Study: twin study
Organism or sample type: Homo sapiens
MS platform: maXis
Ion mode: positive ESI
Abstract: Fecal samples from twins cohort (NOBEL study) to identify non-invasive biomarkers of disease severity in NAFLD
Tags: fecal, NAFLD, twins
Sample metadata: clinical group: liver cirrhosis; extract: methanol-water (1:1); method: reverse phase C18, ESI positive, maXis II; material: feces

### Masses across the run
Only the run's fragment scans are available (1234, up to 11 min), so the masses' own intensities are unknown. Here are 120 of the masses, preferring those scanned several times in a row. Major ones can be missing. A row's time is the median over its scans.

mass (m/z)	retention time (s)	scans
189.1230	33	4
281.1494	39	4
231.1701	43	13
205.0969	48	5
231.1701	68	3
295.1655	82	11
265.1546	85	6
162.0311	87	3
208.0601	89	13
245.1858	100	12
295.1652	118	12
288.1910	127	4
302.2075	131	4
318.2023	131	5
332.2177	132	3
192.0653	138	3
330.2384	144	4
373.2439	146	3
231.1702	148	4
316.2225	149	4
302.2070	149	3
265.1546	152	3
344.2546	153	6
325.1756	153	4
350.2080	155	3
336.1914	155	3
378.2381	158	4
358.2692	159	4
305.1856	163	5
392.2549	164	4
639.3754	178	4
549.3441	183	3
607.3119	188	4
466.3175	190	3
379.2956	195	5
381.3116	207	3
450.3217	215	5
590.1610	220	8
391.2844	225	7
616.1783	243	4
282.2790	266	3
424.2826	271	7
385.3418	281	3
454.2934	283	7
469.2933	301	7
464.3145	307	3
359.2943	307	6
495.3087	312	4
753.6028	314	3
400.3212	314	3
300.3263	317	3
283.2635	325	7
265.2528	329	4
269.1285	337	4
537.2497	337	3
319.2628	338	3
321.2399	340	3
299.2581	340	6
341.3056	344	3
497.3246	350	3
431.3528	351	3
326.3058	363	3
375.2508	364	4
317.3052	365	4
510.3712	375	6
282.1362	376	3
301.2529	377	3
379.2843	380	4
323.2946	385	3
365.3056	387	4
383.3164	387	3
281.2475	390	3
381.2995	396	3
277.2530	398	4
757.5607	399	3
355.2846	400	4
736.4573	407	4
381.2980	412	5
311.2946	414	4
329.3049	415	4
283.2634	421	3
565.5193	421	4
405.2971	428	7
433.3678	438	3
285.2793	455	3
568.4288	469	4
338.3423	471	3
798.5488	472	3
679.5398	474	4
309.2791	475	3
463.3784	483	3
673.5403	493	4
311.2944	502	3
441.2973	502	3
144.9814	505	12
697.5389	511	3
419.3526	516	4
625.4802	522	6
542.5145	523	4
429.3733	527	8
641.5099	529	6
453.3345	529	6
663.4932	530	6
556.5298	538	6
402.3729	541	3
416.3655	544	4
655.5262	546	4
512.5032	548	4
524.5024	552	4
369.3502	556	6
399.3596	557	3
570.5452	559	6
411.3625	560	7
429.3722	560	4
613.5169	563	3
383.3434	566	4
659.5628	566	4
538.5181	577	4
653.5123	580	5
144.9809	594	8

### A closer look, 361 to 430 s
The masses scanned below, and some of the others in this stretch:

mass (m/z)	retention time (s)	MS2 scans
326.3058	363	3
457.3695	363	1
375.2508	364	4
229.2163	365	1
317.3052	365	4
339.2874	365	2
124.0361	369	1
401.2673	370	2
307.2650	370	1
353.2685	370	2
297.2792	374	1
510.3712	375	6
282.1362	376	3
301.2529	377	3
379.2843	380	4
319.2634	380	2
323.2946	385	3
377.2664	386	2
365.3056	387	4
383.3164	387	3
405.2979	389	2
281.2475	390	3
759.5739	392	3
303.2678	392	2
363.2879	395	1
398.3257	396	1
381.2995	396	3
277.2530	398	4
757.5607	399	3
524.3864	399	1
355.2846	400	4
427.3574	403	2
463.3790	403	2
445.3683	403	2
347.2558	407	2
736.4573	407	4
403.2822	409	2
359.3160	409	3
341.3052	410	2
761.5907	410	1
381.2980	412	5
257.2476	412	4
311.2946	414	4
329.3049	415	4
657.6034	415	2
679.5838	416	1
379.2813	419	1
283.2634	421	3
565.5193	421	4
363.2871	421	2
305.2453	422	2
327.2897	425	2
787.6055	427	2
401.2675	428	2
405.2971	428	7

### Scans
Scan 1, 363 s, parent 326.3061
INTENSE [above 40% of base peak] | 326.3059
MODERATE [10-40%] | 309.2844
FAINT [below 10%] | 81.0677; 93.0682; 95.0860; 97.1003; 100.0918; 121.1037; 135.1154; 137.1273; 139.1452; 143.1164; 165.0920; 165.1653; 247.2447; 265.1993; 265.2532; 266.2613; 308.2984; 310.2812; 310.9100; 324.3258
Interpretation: Fragments with one fitting formula: 97.1003 C7H13+. No formula scored well. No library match.

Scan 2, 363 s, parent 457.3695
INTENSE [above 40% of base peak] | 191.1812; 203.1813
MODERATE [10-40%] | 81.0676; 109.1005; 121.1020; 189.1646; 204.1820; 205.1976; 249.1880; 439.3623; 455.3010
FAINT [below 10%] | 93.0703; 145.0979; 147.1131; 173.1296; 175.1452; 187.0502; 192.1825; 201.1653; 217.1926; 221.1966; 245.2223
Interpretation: Composition C30H49O3+; not identified further. This scan alone may not settle the call.

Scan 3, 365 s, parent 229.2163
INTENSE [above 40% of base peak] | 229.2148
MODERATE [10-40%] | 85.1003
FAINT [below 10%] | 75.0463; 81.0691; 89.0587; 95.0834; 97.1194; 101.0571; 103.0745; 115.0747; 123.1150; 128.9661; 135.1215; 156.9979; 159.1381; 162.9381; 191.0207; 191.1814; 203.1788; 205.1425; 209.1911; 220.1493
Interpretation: C14H29O2+; most likely C14H28O2 as [M+H]+. No structure assigned.

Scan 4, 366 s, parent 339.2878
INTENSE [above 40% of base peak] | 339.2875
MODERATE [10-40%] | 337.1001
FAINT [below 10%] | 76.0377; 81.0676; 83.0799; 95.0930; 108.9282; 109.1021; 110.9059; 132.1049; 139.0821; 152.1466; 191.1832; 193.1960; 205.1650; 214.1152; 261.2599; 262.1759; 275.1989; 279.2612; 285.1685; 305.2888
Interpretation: Best ion formula, uncertain: C21H39O3+. This scan alone may not settle the call.

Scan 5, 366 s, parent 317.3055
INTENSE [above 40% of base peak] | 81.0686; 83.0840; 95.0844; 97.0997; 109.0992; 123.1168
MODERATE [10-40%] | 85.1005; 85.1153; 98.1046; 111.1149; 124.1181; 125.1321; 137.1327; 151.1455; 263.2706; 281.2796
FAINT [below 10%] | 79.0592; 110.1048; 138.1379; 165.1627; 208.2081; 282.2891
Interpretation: Best ion formula, uncertain: C19H41O3+. Another ion of the same compound would help confirm this.

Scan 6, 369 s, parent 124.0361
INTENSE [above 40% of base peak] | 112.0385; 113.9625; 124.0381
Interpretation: Reads as inorganic or metal-containing ion. This scan alone may not settle the call. Confidence 0.77.

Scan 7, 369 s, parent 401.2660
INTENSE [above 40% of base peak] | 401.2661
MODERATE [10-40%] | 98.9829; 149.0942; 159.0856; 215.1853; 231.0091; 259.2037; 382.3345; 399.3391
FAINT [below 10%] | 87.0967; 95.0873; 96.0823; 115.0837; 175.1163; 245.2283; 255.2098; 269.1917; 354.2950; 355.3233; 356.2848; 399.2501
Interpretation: Best ion formula, uncertain: C23H38NaO4+. Another ion of the same compound would help confirm this.

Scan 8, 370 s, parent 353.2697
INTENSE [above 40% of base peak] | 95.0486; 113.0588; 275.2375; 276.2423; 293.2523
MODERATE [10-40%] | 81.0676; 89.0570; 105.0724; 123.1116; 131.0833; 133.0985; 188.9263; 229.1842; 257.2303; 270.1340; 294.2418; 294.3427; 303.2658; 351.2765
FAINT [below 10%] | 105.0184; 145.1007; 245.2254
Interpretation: Fragments with one fitting formula: 145.1007 C11H13+, 113.0588 C6H9O2+, 95.0486 C6H7O+. No formula scored well. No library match.

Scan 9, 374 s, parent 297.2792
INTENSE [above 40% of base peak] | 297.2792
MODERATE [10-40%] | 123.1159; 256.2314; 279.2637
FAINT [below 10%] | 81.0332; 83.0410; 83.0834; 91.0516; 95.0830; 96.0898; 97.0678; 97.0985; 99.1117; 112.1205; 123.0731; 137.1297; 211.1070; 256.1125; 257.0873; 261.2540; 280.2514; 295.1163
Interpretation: C19H37O2+; most likely C19H36O2 as [M+H]+. No structure assigned.

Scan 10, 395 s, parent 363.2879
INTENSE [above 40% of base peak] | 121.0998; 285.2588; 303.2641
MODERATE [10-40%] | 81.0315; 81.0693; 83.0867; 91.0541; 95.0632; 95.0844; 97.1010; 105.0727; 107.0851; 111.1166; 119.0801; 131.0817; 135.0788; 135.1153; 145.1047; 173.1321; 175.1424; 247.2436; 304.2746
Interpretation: Best ion formula, uncertain: C21H40NaO3+. Another ion of the same compound would help confirm this. Confidence 0.81.
Fragment ions:
304.2746 C21H36O+•
303.2641 C19H36NaO+ (loss of C2H4O2)
173.1321 C13H17+
135.1153 C10H15+
121.0998 C9H13+
111.1166 C8H15+
107.0851 C8H11+
97.1010 C7H13+
95.0844 C7H11+
91.0541 C7H7+
81.0693 C6H9+
81.0315 C3H6NaO+

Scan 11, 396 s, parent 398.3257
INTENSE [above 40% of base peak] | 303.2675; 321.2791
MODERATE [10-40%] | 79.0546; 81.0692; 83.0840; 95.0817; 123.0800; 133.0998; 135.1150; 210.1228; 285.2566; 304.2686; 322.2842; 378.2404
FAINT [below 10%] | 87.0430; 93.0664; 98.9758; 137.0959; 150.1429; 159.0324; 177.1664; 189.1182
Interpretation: Best ion formula, uncertain: C23H44NO4+.

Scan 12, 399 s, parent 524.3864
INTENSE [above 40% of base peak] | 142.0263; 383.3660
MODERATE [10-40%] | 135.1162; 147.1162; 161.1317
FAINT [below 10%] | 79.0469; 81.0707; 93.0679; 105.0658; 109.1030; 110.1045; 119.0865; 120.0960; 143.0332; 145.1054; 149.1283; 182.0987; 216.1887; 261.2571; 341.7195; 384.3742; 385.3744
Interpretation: C30H55NO4P+; most likely C30H54NO4P as [M+H]+. No structure assigned. Confidence 0.86.
Fragment ions:
383.3660 C28H47+
261.2571 C19H33+
161.1317 C12H17+
147.1162 C11H15+
142.0263 C2H9NO4P+
135.1162 C10H15+
Candidates for C30H54NO4P [M+H]+, with the chance of each:
CC(C)C(C)CCC(C)C1CCC2C3CC=C4CC(OP(=O)(O)OCCN)CCC4(C)C3CCC12C (in silico) (9%)
CC(C)CCCCC(C)C1CCC2C3CC=C4CC(OP(=O)(O)OCCN)CCC4(C)C3CCC12C (in silico) (4%)
other (87%)

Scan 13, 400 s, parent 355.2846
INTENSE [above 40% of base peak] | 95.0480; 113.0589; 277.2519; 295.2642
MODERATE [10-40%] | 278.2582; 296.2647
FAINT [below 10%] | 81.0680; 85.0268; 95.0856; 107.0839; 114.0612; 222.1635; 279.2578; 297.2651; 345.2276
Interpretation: Best ion formula, uncertain: C21H39O4+. This scan alone may not settle the call. Confidence 0.71.
Fragment ions:
277.2519 C19H33O+ (loss of C2H6O3)
113.0589 C6H9O2+
95.0480 C6H7O+

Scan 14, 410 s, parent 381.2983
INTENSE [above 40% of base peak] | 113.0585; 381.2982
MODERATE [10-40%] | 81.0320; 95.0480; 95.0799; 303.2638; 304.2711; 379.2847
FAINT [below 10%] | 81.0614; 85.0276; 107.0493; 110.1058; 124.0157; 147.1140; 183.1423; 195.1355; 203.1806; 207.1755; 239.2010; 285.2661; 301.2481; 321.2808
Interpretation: Best ion formula, uncertain: C21H42NaO4+. This scan alone may not settle the call. Confidence 0.81.
Fragment ions:
381.2982 precursor
303.2638 C19H36NaO+ (loss of C2H6O3)
195.1355 C10H20NaO2+
113.0585 C6H9O2+
107.0493 C7H7O+
95.0480 C6H7O+
85.0276 C4H5O2+

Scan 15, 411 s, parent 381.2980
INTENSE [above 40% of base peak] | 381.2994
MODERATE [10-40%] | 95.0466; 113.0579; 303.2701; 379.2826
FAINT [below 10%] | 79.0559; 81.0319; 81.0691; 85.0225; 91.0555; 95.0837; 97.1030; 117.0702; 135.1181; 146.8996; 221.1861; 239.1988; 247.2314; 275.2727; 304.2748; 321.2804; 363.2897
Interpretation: Fragments with one fitting formula: 81.0691 C6H9+. No formula scored well. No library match.

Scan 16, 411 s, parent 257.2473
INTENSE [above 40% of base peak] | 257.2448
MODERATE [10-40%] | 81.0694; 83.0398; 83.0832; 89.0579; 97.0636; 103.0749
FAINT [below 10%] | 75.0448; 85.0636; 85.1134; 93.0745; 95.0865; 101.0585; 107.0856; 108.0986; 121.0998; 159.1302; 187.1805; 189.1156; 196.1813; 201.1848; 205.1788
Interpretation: Precursor loses C4H8 to 201.1848. Fragments with one fitting formula: 103.0749 C5H11O2+. No formula scored well. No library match.

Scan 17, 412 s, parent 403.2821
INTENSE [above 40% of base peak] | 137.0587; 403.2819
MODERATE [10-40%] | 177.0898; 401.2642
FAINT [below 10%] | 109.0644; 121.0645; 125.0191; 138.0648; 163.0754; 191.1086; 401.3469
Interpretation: C23H40NaO4+; most likely C23H40O4 as [M+Na]+. No structure assigned. This scan alone may not settle the call. Confidence 0.79.
Fragment ions:
403.2819 precursor
177.0898 C11H13O2+
163.0754 C10H11O2+
137.0587 C8H9O2+
109.0644 C7H9O+
Candidates for C23H40O4 [M+Na]+, with the chance of each:
[(5E,12Z)-2-hydroxy-4-oxohenicosa-5,12-dienyl] acetate, CCCCCCCCC=CCCCCCC=CC(=O)CC(O)COC(C)=O (16%)
other (84%)

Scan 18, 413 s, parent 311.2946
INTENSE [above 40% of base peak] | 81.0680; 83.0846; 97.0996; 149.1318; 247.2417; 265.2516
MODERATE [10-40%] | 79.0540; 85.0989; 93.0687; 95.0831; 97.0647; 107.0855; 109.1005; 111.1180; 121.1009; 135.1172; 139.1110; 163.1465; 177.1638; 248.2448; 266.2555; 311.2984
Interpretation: C20H39O2+; most likely C20H38O2 as [M+H]+. No structure assigned. This scan alone may not settle the call. Confidence 0.72.
Fragment ions:
265.2516 C18H33O+ (loss of C2H6O)
247.2417 C18H31+
163.1465 C12H19+
149.1318 C11H17+
139.1110 C9H15O+
135.1172 C10H15+
121.1009 C9H13+
109.1005 C8H13+
107.0855 C8H11+
97.0647 C6H9O+
93.0687 C7H9+
83.0846 C6H11+
79.0540 C6H7+

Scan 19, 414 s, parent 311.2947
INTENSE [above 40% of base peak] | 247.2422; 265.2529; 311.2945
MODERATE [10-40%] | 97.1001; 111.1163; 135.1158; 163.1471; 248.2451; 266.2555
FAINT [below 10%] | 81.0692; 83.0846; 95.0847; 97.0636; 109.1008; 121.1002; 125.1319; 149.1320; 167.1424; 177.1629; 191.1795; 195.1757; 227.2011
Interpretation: Composition C20H39O2+; not identified further.

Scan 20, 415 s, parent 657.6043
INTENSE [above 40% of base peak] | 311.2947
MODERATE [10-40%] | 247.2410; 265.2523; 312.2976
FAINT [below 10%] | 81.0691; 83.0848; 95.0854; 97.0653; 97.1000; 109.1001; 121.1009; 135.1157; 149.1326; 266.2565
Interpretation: Composition C40H81O6+; not identified further.

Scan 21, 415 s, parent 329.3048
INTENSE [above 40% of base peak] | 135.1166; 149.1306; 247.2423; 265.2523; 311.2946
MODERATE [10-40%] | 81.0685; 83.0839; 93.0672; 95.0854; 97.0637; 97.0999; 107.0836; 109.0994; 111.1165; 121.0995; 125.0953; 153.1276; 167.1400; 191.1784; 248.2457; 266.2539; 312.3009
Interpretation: Composition C20H41O3+; not identified further. Another ion of the same compound would help confirm this.

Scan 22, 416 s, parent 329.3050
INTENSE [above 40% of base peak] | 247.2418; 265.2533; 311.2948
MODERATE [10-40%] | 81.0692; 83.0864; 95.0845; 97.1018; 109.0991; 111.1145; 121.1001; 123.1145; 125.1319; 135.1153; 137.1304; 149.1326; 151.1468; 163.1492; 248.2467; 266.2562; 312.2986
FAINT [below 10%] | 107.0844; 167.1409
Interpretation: Composition C20H41O3+; not identified further. Another ion of the same compound would help confirm this.

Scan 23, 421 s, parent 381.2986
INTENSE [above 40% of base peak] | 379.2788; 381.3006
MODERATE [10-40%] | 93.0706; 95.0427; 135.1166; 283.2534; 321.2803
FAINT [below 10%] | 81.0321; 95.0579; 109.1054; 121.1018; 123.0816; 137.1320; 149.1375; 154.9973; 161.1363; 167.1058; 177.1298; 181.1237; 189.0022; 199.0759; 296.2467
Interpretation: Fragments with one fitting formula: 137.1320 C10H17+, 135.1166 C10H15+. No formula scored well. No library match.

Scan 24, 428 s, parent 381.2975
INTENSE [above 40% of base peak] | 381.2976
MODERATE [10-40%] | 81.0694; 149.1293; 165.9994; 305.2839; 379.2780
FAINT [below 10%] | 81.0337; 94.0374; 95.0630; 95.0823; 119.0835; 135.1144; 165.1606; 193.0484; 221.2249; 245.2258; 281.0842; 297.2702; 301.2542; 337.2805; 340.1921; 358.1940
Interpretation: Composition C21H42NaO4+; not identified further. Another ion of the same compound would help confirm this.

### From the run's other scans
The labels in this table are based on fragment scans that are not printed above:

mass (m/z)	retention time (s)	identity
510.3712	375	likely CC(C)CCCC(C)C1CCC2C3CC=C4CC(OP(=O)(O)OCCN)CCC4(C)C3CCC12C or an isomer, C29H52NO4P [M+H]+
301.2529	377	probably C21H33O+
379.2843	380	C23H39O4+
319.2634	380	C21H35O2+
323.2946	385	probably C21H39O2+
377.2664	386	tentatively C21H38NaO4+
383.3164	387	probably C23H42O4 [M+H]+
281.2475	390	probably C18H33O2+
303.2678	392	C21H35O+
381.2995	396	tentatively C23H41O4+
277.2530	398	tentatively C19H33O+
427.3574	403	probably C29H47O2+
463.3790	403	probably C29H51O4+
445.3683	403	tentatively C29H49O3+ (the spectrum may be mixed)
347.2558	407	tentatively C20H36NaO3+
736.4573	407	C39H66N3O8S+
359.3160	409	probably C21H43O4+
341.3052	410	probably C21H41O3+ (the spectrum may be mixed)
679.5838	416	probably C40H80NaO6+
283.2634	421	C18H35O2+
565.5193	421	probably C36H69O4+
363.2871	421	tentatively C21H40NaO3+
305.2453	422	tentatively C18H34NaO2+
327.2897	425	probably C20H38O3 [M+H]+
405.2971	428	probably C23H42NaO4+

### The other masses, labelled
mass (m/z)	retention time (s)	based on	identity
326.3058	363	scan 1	unassigned
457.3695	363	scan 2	probably C30H49O3+
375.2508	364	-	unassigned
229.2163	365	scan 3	probably C14H28O2 [M+H]+
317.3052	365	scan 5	tentatively C19H41O3+
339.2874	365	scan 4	tentatively C21H39O3+
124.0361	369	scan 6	probably an inorganic or metal-containing ion
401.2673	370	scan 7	tentatively C23H38NaO4+
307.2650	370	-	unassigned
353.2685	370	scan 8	unassigned
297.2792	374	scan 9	probably C19H36O2 [M+H]+
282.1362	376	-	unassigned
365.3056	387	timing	probably [M+H-H2O]+ of the molecule that gives 383.3164 (C23H42O4)
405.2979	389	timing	probably [M+Na]+ of the molecule that gives 383.3164 (C23H42O4)
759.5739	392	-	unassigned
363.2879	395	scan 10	tentatively C21H40NaO3+
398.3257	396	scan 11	tentatively C23H44NO4+
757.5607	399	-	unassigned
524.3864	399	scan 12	probably C30H54NO4P [M+H]+
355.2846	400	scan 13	tentatively C21H39O4+
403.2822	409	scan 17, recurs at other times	probably C23H40O4 [M+Na]+ (perhaps background, or a peak's tail)
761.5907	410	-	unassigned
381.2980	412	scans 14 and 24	tentatively C21H42NaO4+
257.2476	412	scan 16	unassigned
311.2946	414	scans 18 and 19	probably C20H38O2 [M+H]+
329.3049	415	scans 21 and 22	probably C20H41O3+
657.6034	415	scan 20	probably C40H81O6+
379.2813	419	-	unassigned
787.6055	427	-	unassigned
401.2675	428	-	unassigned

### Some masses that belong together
- At 387 s, 3 masses probably come from one molecule, C23H42O4: 383.3164 [M+H]+, 405.2979 [M+Na]+ and 365.3056 [M+H-H2O]+.